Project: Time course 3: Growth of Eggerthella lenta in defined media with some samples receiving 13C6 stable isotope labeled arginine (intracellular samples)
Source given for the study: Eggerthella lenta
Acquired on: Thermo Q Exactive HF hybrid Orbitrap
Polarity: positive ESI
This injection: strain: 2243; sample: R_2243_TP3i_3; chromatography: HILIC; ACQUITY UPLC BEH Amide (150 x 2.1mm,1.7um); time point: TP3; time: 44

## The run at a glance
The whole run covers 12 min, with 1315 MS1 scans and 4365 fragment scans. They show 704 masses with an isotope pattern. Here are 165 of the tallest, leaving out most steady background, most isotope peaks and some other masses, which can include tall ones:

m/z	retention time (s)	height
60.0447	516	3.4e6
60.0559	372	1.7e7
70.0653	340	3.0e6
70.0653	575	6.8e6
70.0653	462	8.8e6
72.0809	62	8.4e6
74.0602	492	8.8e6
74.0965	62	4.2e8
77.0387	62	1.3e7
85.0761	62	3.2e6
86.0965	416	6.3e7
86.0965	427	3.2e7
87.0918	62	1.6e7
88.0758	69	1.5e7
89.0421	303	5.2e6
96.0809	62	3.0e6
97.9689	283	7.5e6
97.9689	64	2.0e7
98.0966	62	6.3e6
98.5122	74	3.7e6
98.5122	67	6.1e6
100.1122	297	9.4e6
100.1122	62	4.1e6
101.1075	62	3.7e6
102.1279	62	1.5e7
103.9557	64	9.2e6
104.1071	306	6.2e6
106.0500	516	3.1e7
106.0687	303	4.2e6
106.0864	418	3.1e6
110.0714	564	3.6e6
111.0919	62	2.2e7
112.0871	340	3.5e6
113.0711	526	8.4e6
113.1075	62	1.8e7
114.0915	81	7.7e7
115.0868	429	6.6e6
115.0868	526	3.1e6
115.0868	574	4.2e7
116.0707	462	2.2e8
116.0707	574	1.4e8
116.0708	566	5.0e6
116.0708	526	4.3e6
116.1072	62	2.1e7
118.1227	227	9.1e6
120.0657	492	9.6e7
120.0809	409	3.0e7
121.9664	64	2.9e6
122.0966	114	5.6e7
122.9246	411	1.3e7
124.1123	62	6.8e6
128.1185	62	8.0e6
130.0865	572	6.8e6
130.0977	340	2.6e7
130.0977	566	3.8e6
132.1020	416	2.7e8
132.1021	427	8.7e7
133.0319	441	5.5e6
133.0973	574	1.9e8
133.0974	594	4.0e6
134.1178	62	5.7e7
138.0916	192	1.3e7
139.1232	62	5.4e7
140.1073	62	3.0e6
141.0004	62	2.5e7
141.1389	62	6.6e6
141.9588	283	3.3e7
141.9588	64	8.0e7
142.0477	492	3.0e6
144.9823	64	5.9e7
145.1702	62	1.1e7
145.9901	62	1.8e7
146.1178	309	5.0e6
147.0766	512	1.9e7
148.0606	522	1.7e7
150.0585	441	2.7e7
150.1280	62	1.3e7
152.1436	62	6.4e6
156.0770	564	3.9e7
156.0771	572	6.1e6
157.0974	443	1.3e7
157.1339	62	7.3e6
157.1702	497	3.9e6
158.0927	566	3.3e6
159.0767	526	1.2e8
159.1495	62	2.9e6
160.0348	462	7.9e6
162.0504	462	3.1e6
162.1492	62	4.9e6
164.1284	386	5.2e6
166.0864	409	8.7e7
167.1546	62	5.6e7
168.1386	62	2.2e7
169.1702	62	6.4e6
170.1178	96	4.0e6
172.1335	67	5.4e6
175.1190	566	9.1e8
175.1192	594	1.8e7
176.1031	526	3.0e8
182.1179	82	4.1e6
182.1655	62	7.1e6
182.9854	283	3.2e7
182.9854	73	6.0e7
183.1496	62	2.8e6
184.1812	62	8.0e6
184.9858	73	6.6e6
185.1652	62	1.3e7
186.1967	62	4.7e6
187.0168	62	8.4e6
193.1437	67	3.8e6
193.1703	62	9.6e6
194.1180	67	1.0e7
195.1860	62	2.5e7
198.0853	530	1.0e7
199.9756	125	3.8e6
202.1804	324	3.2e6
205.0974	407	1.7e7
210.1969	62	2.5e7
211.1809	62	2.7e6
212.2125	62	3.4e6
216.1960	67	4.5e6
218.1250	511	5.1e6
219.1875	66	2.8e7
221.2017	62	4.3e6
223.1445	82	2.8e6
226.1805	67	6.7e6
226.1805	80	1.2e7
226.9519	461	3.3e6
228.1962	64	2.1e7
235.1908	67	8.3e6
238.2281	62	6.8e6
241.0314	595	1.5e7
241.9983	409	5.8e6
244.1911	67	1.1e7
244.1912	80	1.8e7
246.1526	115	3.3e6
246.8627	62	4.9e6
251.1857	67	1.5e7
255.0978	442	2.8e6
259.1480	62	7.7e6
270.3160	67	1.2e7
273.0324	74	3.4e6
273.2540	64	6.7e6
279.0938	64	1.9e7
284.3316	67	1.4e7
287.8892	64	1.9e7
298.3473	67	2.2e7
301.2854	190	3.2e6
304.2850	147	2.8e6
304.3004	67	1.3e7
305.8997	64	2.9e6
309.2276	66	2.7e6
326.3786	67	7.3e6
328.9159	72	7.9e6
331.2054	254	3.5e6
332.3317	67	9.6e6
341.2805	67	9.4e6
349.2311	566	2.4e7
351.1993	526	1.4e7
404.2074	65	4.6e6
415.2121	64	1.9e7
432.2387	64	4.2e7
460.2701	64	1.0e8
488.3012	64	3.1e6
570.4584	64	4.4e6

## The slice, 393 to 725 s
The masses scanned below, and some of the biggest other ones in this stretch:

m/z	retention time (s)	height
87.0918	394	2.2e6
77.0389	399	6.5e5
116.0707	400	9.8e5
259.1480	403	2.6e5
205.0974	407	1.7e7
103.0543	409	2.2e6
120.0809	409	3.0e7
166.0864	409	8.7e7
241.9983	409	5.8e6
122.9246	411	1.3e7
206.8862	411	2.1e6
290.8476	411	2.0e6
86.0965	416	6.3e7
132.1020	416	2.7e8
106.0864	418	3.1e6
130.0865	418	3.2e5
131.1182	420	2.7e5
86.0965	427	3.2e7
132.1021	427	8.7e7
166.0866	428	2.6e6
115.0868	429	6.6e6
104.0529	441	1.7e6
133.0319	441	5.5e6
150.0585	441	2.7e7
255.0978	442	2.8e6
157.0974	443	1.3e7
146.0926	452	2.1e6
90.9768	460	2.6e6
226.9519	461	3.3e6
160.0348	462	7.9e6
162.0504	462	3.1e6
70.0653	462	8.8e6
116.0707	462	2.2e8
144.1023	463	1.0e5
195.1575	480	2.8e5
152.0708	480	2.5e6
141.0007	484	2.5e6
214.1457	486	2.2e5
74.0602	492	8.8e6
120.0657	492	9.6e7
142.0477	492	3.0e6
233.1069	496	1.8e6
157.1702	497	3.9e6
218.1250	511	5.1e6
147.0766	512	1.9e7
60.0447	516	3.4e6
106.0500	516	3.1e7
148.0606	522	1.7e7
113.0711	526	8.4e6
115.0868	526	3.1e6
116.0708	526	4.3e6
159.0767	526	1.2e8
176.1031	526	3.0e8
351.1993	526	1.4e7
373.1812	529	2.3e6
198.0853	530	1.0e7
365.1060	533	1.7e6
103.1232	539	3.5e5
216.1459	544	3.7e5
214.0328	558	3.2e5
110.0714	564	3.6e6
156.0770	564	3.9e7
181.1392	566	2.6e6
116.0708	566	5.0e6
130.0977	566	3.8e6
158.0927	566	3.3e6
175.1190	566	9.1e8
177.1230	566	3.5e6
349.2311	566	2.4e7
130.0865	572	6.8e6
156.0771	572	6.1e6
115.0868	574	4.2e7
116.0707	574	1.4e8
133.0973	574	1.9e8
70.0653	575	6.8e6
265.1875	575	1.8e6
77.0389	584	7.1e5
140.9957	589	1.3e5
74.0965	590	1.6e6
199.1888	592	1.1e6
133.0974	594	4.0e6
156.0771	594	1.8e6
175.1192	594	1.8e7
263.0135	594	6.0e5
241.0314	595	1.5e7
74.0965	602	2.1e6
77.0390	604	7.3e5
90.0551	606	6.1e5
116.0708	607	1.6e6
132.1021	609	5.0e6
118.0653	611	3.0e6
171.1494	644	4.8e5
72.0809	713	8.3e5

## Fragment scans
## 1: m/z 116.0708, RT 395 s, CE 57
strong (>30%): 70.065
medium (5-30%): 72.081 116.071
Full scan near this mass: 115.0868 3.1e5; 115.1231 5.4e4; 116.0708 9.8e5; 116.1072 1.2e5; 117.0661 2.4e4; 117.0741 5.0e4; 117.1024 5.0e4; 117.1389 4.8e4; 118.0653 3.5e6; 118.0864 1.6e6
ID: C5H10NO2+; most likely C5H9NO2 as [M+H]+. No structure assigned. Class: Carboxylic acids and derivatives.
Ranked candidates for C5H9NO2 [M+H]+:
  Proline, O=C(O)C1CCCN1, p=32%
  not listed, p=68%
Peak assignments:
  m/z 116.071 precursor
  m/z 72.081 C4H10N+ (CO2 lost)
  m/z 70.065 C4H8N+ (CH2O2 lost)

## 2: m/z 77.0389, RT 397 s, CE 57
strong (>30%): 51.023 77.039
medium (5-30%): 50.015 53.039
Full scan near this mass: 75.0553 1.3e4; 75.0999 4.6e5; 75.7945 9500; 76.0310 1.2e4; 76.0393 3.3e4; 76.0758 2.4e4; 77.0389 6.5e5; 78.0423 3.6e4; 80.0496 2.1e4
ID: The ion is C6H5+.
Peak assignments:
  m/z 77.039 precursor
  m/z 51.023 C4H3+ (C2H2 lost)
  m/z 50.015 C4H2+•

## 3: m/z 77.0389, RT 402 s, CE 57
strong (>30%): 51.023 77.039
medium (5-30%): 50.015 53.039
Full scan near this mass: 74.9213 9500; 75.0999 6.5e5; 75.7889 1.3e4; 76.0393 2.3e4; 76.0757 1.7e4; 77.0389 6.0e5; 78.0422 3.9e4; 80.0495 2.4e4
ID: The ion is C6H5+.
Peak assignments:
  m/z 77.039 precursor
  m/z 51.023 C4H3+ (C2H2 lost)
  m/z 50.015 C4H2+•

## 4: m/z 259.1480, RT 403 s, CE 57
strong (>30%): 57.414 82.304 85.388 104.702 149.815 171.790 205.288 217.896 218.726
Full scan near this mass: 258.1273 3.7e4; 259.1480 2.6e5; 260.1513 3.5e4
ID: Reads as inorganic or metal-containing ion. A better scan would help confirm this.

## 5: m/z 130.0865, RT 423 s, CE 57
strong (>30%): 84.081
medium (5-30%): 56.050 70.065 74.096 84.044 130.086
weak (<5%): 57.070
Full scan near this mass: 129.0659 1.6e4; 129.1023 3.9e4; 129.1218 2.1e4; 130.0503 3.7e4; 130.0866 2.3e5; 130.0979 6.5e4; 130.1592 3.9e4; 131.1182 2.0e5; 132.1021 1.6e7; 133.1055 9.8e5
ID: [M+H]+ of Pipecolic acid (C6H11NO2); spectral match. O=C(O)C1CCCCN1. (Carboxylic acids and derivatives).
Peak assignments:
  m/z 130.086 precursor
  m/z 84.081 C5H10N+ tetrahydropyridinium (piperidine type)
  m/z 84.044 C4H6NO+ (C2H6O lost)
  m/z 74.096 C4H12N+ (C2O2 lost)
  m/z 57.070 C4H9+ (C2H3NO2 lost)
  m/z 56.050 C3H6N+ (C3H6O2 lost)

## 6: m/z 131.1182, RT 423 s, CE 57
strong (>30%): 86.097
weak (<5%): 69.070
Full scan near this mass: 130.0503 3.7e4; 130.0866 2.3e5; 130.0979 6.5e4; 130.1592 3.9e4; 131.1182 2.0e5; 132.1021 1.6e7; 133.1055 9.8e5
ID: C6H15N2O+; most likely C6H14N2O as [M+H]+. No structure assigned. Class: Carboxylic acids and derivatives.
Peak assignments:
  m/z 86.097 C5H12N+ (CH3NO lost)

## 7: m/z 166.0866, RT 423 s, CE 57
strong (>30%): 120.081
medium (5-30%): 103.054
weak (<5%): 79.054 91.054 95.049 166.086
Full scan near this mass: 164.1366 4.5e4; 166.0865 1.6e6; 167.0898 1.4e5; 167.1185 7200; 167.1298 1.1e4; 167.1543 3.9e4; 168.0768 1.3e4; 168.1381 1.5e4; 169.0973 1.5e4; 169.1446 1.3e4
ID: [M+H]+ of Phenylalanine (C9H11NO2); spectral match. NC(Cc1ccccc1)C(=O)O. Belongs to Organic acids and derivatives / Carboxylic acids and derivatives.
Peak assignments:
  m/z 166.086 precursor
  m/z 120.081 C8H10N+ (CH2O2 lost)
  m/z 103.054 C8H7+ (CH5NO2 lost)
  m/z 91.054 C7H7+ (C2H5NO2 lost)
  m/z 79.054 C6H7+ (C3H5NO2 lost)

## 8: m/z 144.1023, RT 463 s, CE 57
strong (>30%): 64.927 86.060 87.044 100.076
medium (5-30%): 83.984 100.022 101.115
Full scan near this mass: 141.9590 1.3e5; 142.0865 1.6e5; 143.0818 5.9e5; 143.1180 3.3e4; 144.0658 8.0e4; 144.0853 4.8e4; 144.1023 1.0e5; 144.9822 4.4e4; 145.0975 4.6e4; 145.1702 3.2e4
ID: Best ion formula, uncertain: C7H14NO2+. The spectrum may be mixed.
Ranked candidates for C7H13NO2 [M+H]+:
  1,4-dioxa-8-azaspiro[4.5]decane, C1CC2(CCN1)OCCO2, p=15%
  not listed, p=85%
Peak assignments:
  m/z 100.076 C5H10NO+ (C2H4O lost)
  m/z 87.044 C4H7O2+ (C3H7N lost)
  m/z 86.060 C4H8NO+ (C3H6O lost)

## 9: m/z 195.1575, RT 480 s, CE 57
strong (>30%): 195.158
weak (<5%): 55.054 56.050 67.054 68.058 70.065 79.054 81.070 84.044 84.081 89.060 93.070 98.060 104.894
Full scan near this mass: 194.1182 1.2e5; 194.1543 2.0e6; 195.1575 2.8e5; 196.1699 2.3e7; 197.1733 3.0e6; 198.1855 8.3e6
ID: C12H20NO+; most likely C12H19NO as [M+H]+. No structure assigned. What was isolated is the M+1 isotope of that ion.

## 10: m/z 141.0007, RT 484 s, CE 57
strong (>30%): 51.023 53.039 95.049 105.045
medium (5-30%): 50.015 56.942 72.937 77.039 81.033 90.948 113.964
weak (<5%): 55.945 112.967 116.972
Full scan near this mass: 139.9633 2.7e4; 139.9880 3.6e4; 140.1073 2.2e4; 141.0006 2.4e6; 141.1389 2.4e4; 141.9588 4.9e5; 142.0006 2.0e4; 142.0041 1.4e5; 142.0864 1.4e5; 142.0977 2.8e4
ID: The ion is C6H5O2S+. Much of the strong signal is not assigned to this ion.

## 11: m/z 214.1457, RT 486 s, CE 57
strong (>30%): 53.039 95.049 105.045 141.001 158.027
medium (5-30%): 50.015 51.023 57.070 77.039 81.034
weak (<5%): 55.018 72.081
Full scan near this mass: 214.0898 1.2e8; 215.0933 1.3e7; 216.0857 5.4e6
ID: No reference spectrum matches. No confident formula. By mass alone: 95.049 C6H7O+, 81.034 C5H5O+, 57.070 C4H9+, 53.039 C4H5+, 51.023 C4H3+. The spectrum may be mixed.

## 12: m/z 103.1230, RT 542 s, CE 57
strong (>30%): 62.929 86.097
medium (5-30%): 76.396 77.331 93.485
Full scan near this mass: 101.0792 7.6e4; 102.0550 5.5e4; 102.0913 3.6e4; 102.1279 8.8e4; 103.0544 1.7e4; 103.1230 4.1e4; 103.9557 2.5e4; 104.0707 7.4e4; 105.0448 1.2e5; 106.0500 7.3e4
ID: C5H15N2+; most likely C5H14N2 as [M+H]+. No structure assigned. Much of the strong signal is not assigned to this ion.

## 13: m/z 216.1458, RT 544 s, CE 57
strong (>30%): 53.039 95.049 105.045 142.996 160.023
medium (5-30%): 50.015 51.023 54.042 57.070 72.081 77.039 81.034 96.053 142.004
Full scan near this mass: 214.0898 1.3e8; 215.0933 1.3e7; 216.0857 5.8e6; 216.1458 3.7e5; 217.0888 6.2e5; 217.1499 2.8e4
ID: Best ion formula, uncertain: C8H18N5O2+. Another ion of the same compound would help confirm this. The spectrum may be mixed.
Peak assignments:
  m/z 105.045 C6H5N2+
  m/z 81.034 C5H5O+ (C3H13N5O lost)
  m/z 72.081 C4H10N+ (C4H8N4O2 lost)
  m/z 57.070 C4H9+ (C4H9N5O2 lost)
  m/z 53.039 C4H5+ (C4H13N5O2 lost)
  m/z 51.023 C4H3+ (C4H15N5O2 lost)

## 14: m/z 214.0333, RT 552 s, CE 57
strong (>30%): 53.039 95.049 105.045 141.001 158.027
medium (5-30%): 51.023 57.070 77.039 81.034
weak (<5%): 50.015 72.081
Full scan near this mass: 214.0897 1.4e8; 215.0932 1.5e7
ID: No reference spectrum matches. Tentative formulas, best first: C9H9FNO2S+, score 0.27. By mass alone: 81.034 C5H5O+, 53.039 C4H5+, 51.023 C4H3+. The spectrum may be mixed.

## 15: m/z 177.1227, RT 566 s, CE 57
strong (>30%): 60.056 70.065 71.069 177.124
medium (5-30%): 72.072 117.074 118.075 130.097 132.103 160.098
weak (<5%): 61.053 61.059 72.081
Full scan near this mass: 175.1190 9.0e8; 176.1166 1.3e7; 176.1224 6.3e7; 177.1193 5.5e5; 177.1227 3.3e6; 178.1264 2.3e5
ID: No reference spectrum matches. No confident formula. By mass alone: 130.097 C5H12N3O+, 70.065 C4H8N+.

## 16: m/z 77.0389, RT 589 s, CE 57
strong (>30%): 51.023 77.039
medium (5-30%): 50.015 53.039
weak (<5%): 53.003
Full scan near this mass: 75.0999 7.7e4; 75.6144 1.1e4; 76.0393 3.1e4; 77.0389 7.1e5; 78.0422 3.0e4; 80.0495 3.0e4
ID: Best ion formula, uncertain: C6H5+. Possibly formed in the source.
Peak assignments:
  m/z 77.039 precursor
  m/z 51.023 C4H3+ (C2H2 lost)
  m/z 50.015 C4H2+•

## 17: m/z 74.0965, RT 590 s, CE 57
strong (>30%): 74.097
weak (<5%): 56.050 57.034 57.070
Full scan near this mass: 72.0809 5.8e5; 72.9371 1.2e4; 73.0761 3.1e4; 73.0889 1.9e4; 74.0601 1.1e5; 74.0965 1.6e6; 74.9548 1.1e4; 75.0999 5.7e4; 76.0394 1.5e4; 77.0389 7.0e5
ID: Best ion formula, uncertain: C4H12N+.

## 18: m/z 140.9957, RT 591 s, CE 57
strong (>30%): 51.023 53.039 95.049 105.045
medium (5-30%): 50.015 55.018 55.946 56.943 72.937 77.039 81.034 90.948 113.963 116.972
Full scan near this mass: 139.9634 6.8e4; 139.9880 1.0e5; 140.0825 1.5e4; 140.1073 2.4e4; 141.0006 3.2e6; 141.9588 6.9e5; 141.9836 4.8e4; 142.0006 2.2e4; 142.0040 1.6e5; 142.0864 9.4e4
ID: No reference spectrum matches. No confident formula. The spectrum may be mixed.

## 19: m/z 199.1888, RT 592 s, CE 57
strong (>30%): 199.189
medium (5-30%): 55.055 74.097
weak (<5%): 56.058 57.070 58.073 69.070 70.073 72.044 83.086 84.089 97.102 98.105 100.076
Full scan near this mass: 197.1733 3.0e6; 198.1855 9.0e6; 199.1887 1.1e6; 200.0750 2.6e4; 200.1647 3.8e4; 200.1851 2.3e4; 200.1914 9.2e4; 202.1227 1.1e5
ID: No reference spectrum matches. No confident formula. By mass alone: 74.097 C4H12N+.

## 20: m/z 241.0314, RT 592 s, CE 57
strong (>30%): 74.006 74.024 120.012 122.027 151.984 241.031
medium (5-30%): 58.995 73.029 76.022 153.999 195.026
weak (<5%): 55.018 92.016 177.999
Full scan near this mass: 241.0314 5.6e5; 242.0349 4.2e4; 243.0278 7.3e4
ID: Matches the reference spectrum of Cystine. Formula C6H12N2O4S2, ion [M+H]+, structure NC(CSSCC(N)C(=O)O)C(=O)O. Class: Carboxylic acids and derivatives.
Peak assignments:
  m/z 241.031 precursor
  m/z 195.026 C5H11N2O2S2+ (CH2O2 lost)
  m/z 177.999 C5H8NO2S2+ (CH5NO2 lost)
  m/z 153.999 C3H8NO2S2+ (C3H5NO2 lost)
  m/z 151.984 C3H6NO2S2+ (C3H7NO2 lost)
  m/z 122.027 C3H8NO2S+ (C3H5NO2S lost)
  m/z 120.012 C3H6NO2S+ (C3H7NO2S lost)
  m/z 92.016 C2H6NOS+ (C4H7NO3S lost)
  m/z 76.022 C2H6NS+ (C4H7NO4S lost)
  m/z 74.024 C2H4NO2+ (C4H9NO2S2 lost)
  m/z 74.006 C2H4NS+ (C4H9NO4S lost)
  m/z 73.029 C3H5O2+ (C3H8N2O2S2 lost)
  m/z 58.995 C2H3S+ (C4H10N2O4S lost)
  m/z 55.018 C3H3O+ (C3H10N2O3S2 lost)

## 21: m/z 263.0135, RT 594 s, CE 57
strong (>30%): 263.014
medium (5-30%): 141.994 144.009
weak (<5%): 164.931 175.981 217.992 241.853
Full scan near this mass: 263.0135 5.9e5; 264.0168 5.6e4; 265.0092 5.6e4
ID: Appears at about the same time as scan 20, and together they fit one molecule, C6H12N2O4S2, as [M+H]+ there and [M+Na]+ here. Likely Cystine, NC(CSSCC(N)C(=O)O)C(=O)O (C6H12N2O4S2, [M+Na]+). Class: Carboxylic acids and derivatives.
Ranked candidates for C6H12N2O4S2 [M+Na]+:
  Cystine, NC(CSSCC(N)C(=O)O)C(=O)O, p=81%
  not listed, p=19%
Peak assignments:
  m/z 263.014 precursor
  m/z 217.992 C5H9NNaO3S2+ (CH3NO lost)
  m/z 175.981 C3H7NNaO2S2+ (C3H5NO2 lost)
  m/z 164.931 C3HO4S2+
  m/z 144.009 C3H7NNaO2S+ (C3H5NO2S lost)
  m/z 141.994 C3H5NNaO2S+ (C3H7NO2S lost)

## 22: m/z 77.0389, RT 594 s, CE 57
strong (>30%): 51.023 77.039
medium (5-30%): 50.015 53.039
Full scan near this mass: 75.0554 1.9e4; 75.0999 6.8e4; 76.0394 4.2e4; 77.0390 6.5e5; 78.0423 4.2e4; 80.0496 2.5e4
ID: Best ion formula, uncertain: C6H5+. Possibly formed in the source.
Peak assignments:
  m/z 77.039 precursor
  m/z 51.023 C4H3+ (C2H2 lost)
  m/z 50.015 C4H2+•

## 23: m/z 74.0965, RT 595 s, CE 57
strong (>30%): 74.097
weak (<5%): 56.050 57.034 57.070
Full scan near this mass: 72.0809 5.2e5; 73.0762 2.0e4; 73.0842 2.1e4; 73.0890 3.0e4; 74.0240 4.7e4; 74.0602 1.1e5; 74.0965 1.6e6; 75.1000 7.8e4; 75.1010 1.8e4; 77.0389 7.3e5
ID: Best ion formula, uncertain: C4H12N+.

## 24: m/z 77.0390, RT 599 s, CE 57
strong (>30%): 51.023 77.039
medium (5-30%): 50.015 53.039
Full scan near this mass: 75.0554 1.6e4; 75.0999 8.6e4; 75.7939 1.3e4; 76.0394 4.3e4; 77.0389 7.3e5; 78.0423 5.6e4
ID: Best ion formula, uncertain: C6H5+. Possibly formed in the source.
Peak assignments:
  m/z 77.039 precursor
  m/z 51.023 C4H3+ (C2H2 lost)
  m/z 50.015 C4H2+•

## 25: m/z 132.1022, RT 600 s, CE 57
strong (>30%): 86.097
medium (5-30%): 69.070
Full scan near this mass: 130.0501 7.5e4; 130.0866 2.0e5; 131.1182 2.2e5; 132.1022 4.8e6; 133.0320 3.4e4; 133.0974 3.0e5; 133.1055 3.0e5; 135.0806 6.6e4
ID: [M+H]+ of C6H13NO2; a weak lead is Isoleucine, CCC(C)C(N)C(=O)O or something close to it. Class: Carboxylic acids and derivatives.
Peak assignments:
  m/z 86.097 C5H12N+ (CH2O2 lost)
  m/z 69.070 C5H9+ (CH5NO2 lost)

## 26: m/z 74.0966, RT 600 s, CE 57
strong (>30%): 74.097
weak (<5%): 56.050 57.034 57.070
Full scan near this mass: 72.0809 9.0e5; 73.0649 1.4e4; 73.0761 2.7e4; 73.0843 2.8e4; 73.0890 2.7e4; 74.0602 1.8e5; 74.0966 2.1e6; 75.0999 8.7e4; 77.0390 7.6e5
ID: Best ion formula, uncertain: C4H12N+.

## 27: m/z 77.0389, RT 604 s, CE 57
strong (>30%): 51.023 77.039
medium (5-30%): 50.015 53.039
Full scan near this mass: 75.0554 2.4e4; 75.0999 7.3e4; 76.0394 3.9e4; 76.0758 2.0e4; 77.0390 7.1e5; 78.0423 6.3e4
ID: The ion is C6H5+. Possibly formed in the source.
Peak assignments:
  m/z 77.039 precursor
  m/z 51.023 C4H3+ (C2H2 lost)
  m/z 50.015 C4H2+•

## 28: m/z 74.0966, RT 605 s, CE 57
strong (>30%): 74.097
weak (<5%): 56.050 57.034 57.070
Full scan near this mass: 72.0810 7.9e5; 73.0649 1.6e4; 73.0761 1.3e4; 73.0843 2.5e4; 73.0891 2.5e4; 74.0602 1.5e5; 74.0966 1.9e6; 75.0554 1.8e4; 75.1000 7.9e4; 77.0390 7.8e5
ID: Best ion formula, uncertain: C4H12N+.

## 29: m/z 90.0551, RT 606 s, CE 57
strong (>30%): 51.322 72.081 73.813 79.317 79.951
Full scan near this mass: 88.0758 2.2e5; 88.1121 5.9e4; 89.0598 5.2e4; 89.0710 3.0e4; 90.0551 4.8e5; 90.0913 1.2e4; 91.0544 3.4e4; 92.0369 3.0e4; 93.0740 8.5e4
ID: The ion is C3H8NO2+. Much of the strong signal is not assigned to this ion.

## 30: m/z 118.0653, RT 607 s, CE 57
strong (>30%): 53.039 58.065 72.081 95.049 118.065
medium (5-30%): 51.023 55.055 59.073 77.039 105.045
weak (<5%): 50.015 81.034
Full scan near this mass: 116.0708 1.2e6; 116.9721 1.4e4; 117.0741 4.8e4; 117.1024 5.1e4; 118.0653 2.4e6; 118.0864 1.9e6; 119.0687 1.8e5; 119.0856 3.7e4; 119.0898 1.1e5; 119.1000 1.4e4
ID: The ion is C8H8N+.

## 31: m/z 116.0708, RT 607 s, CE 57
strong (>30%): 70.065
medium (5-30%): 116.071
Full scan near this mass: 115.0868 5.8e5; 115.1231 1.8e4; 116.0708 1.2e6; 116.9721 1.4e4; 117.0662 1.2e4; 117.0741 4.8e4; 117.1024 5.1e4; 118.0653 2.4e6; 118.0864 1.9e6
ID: The ion is C5H10NO2+. Class: Carboxylic acids and derivatives. Possibly formed in the source.
Peak assignments:
  m/z 116.071 precursor
  m/z 70.065 C4H8N+ (CH2O2 lost)

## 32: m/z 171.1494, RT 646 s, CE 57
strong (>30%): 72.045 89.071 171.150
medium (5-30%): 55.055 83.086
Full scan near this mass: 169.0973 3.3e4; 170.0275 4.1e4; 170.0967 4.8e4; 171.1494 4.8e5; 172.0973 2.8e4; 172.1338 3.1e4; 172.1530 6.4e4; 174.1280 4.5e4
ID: C9H19N2O+; most likely C9H18N2O as [M+H]+. No structure assigned.
Ranked candidates for C9H18N2O [M+H]+:
  3-Cyclohexyl-1,1-dimethylurea, CN(C)C(=O)NC1CCCCC1, p=28%
  not listed, p=72%
Peak assignments:
  m/z 171.150 precursor
  m/z 89.071 C3H9N2O+ (C6H10 lost)
  m/z 83.086 C6H11+ (C3H8N2O lost)
  m/z 72.045 C3H6NO+ (C6H13N lost)
  m/z 55.055 C4H7+ (C5H12N2O lost)

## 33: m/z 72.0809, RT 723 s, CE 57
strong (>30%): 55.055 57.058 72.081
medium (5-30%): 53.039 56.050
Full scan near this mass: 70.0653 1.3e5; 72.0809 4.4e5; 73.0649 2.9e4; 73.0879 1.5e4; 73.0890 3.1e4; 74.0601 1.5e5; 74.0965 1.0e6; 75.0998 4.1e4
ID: C4H10N+; most likely C4H9N as [M+H]+. No structure assigned.
Ranked candidates:
  Pyrrolidine, C1CCNC1 as [M+H]+, p=42%
  1-amino-2-methylpropan-2-ol, CC(C)(O)CN as [M+H-H2O]+, p=5%
  not listed, p=53%
Peak assignments:
  m/z 72.081 precursor
  m/z 56.050 C3H6N+ (CH4 lost)
  m/z 55.055 C4H7+ (NH3 lost)

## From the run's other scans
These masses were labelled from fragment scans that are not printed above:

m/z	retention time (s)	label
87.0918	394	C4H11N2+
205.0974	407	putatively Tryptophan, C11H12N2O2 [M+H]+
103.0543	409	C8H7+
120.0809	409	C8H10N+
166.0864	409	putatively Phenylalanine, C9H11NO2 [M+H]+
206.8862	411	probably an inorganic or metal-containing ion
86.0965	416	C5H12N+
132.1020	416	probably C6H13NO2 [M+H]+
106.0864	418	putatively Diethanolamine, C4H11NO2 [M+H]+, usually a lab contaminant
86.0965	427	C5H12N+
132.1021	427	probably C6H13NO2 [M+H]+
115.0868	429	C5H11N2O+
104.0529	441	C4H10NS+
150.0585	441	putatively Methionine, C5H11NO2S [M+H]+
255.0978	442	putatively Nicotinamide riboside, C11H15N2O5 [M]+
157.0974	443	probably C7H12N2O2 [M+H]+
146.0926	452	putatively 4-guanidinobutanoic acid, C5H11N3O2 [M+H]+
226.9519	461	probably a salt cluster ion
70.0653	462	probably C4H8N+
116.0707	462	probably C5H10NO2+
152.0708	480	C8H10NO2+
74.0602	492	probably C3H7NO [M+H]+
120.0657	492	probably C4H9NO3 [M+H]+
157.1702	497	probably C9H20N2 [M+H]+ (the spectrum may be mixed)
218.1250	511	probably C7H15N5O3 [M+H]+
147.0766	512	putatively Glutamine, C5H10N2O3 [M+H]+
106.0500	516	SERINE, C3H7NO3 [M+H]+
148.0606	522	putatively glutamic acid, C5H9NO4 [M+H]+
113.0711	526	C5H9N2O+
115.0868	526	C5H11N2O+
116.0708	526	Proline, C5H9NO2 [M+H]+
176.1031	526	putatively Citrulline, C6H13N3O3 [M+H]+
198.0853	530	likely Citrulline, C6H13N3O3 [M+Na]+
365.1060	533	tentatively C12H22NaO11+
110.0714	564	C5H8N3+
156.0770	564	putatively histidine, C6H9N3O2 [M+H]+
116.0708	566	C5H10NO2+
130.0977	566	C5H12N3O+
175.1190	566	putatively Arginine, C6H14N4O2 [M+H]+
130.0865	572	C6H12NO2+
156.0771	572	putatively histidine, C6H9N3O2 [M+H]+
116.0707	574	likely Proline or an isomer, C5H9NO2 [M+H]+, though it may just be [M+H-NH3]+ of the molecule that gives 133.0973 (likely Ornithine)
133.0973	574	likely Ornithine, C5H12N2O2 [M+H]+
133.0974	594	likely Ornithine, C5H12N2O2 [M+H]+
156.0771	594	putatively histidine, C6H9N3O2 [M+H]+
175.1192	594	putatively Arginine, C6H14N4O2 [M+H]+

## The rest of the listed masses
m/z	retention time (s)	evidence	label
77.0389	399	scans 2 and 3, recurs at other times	C6H5+ (perhaps background, or a peak's tail)
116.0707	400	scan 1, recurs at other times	probably C5H9NO2 [M+H]+ (perhaps background, or a peak's tail)
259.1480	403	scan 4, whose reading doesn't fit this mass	not assigned
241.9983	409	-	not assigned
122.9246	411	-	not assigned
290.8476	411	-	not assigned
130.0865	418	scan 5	putatively Pipecolic acid, C6H11NO2 [M+H]+
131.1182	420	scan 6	probably C6H14N2O [M+H]+
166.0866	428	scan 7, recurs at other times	putatively Phenylalanine, C9H11NO2 [M+H]+ (perhaps background, or a peak's tail)
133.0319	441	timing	probably [M+H-NH3]+ of the molecule that gives 150.0585 (putatively Methionine)
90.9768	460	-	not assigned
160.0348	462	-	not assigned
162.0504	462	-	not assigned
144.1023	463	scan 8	tentatively C7H14NO2+ (the spectrum may be mixed)
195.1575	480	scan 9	perhaps an isotope peak of C12H20NO+
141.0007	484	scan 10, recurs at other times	probably C6H5O2S+ (the spectrum may be mixed) (perhaps background, or a peak's tail)
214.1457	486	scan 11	not assigned
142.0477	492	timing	probably [M+Na]+ of the molecule that gives 120.0657 (C4H9NO3)
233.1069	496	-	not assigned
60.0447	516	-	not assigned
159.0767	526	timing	probably [M+H-NH3]+ of the molecule that gives 176.1031 (putatively Citrulline)
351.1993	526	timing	probably [2M+H]+ of the molecule that gives 176.1031 (putatively Citrulline)
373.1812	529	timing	probably [2M+Na]+ of the molecule that gives 198.0853 (likely Citrulline)
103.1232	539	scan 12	probably C5H14N2 [M+H]+ (the spectrum may be mixed)
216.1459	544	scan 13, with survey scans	probably an isotope peak of 214.1469, and not the ion that its scan alone suggests
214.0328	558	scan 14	not assigned
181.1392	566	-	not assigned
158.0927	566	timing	probably [M+H-NH3]+ of the molecule that gives 175.1190 (putatively Arginine)
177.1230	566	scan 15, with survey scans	probably an isotope peak of 175.1190
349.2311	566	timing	probably [2M+H]+ of the molecule that gives 175.1190 (putatively Arginine)
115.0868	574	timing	probably [M+H-H2O]+ of the molecule that gives 133.0973 (likely Ornithine)
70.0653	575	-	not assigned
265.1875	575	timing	probably [2M+H]+ of the molecule that gives 133.0973 (likely Ornithine)
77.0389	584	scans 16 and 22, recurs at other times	tentatively C6H5+ (perhaps background, or a peak's tail)
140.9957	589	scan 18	not assigned
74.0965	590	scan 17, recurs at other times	tentatively C4H12N+ (perhaps background, or a peak's tail)
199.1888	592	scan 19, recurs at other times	not assigned (perhaps background, or a peak's tail)
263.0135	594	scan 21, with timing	probably [M+Na]+ of the molecule that gives 241.0314 (putatively Cystine)
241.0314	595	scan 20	putatively Cystine, C6H12N2O4S2 [M+H]+
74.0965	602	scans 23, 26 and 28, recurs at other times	tentatively C4H12N+ (perhaps background, or a peak's tail)
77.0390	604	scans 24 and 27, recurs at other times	tentatively C6H5+ (perhaps background, or a peak's tail)
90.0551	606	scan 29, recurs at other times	probably C3H8NO2+ (the spectrum may be mixed) (perhaps background, or a peak's tail)
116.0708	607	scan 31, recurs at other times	C5H10NO2+ (perhaps background, or a peak's tail)
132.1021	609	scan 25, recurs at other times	tentatively Isoleucine or an isomer, C6H13NO2 [M+H]+ (perhaps background, or a peak's tail)
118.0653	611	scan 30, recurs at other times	probably C8H8N+ (perhaps background, or a peak's tail)
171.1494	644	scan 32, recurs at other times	probably C9H18N2O [M+H]+ (perhaps background, or a peak's tail)
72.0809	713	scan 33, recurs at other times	probably C4H9N [M+H]+ (perhaps background, or a peak's tail)

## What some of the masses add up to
- At 441 s, 2 masses probably come from one molecule, putatively Methionine (C5H11NO2S): 150.0585 [M+H]+ and 133.0319 [M+H-NH3]+.
- At 492 s, 2 masses probably come from one molecule, C4H9NO3: 120.0657 [M+H]+ and 142.0477 [M+Na]+.
- At 526 s, 3 masses probably come from one molecule, putatively Citrulline (C6H13N3O3): 176.1031 [M+H]+, 351.1993 [2M+H]+ and 159.0767 [M+H-NH3]+.
- At 530 s, 2 masses probably come from one molecule, likely Citrulline (C6H13N3O3): 198.0853 [M+Na]+ and 373.1812 [2M+Na]+.
- At 566 s, 3 masses probably come from one molecule, putatively Arginine (C6H14N4O2): 175.1190 [M+H]+, 349.2311 [2M+H]+ and 158.0927 [M+H-NH3]+.
- At 574 s, 3 masses probably come from one molecule, likely Ornithine (C5H12N2O2): 133.0973 [M+H]+, 115.0868 [M+H-H2O]+ and 265.1875 [2M+H]+.
- At 595 s, 2 masses probably come from one molecule, putatively Cystine (C6H12N2O4S2): 241.0314 [M+H]+ and 263.0135 [M+Na]+.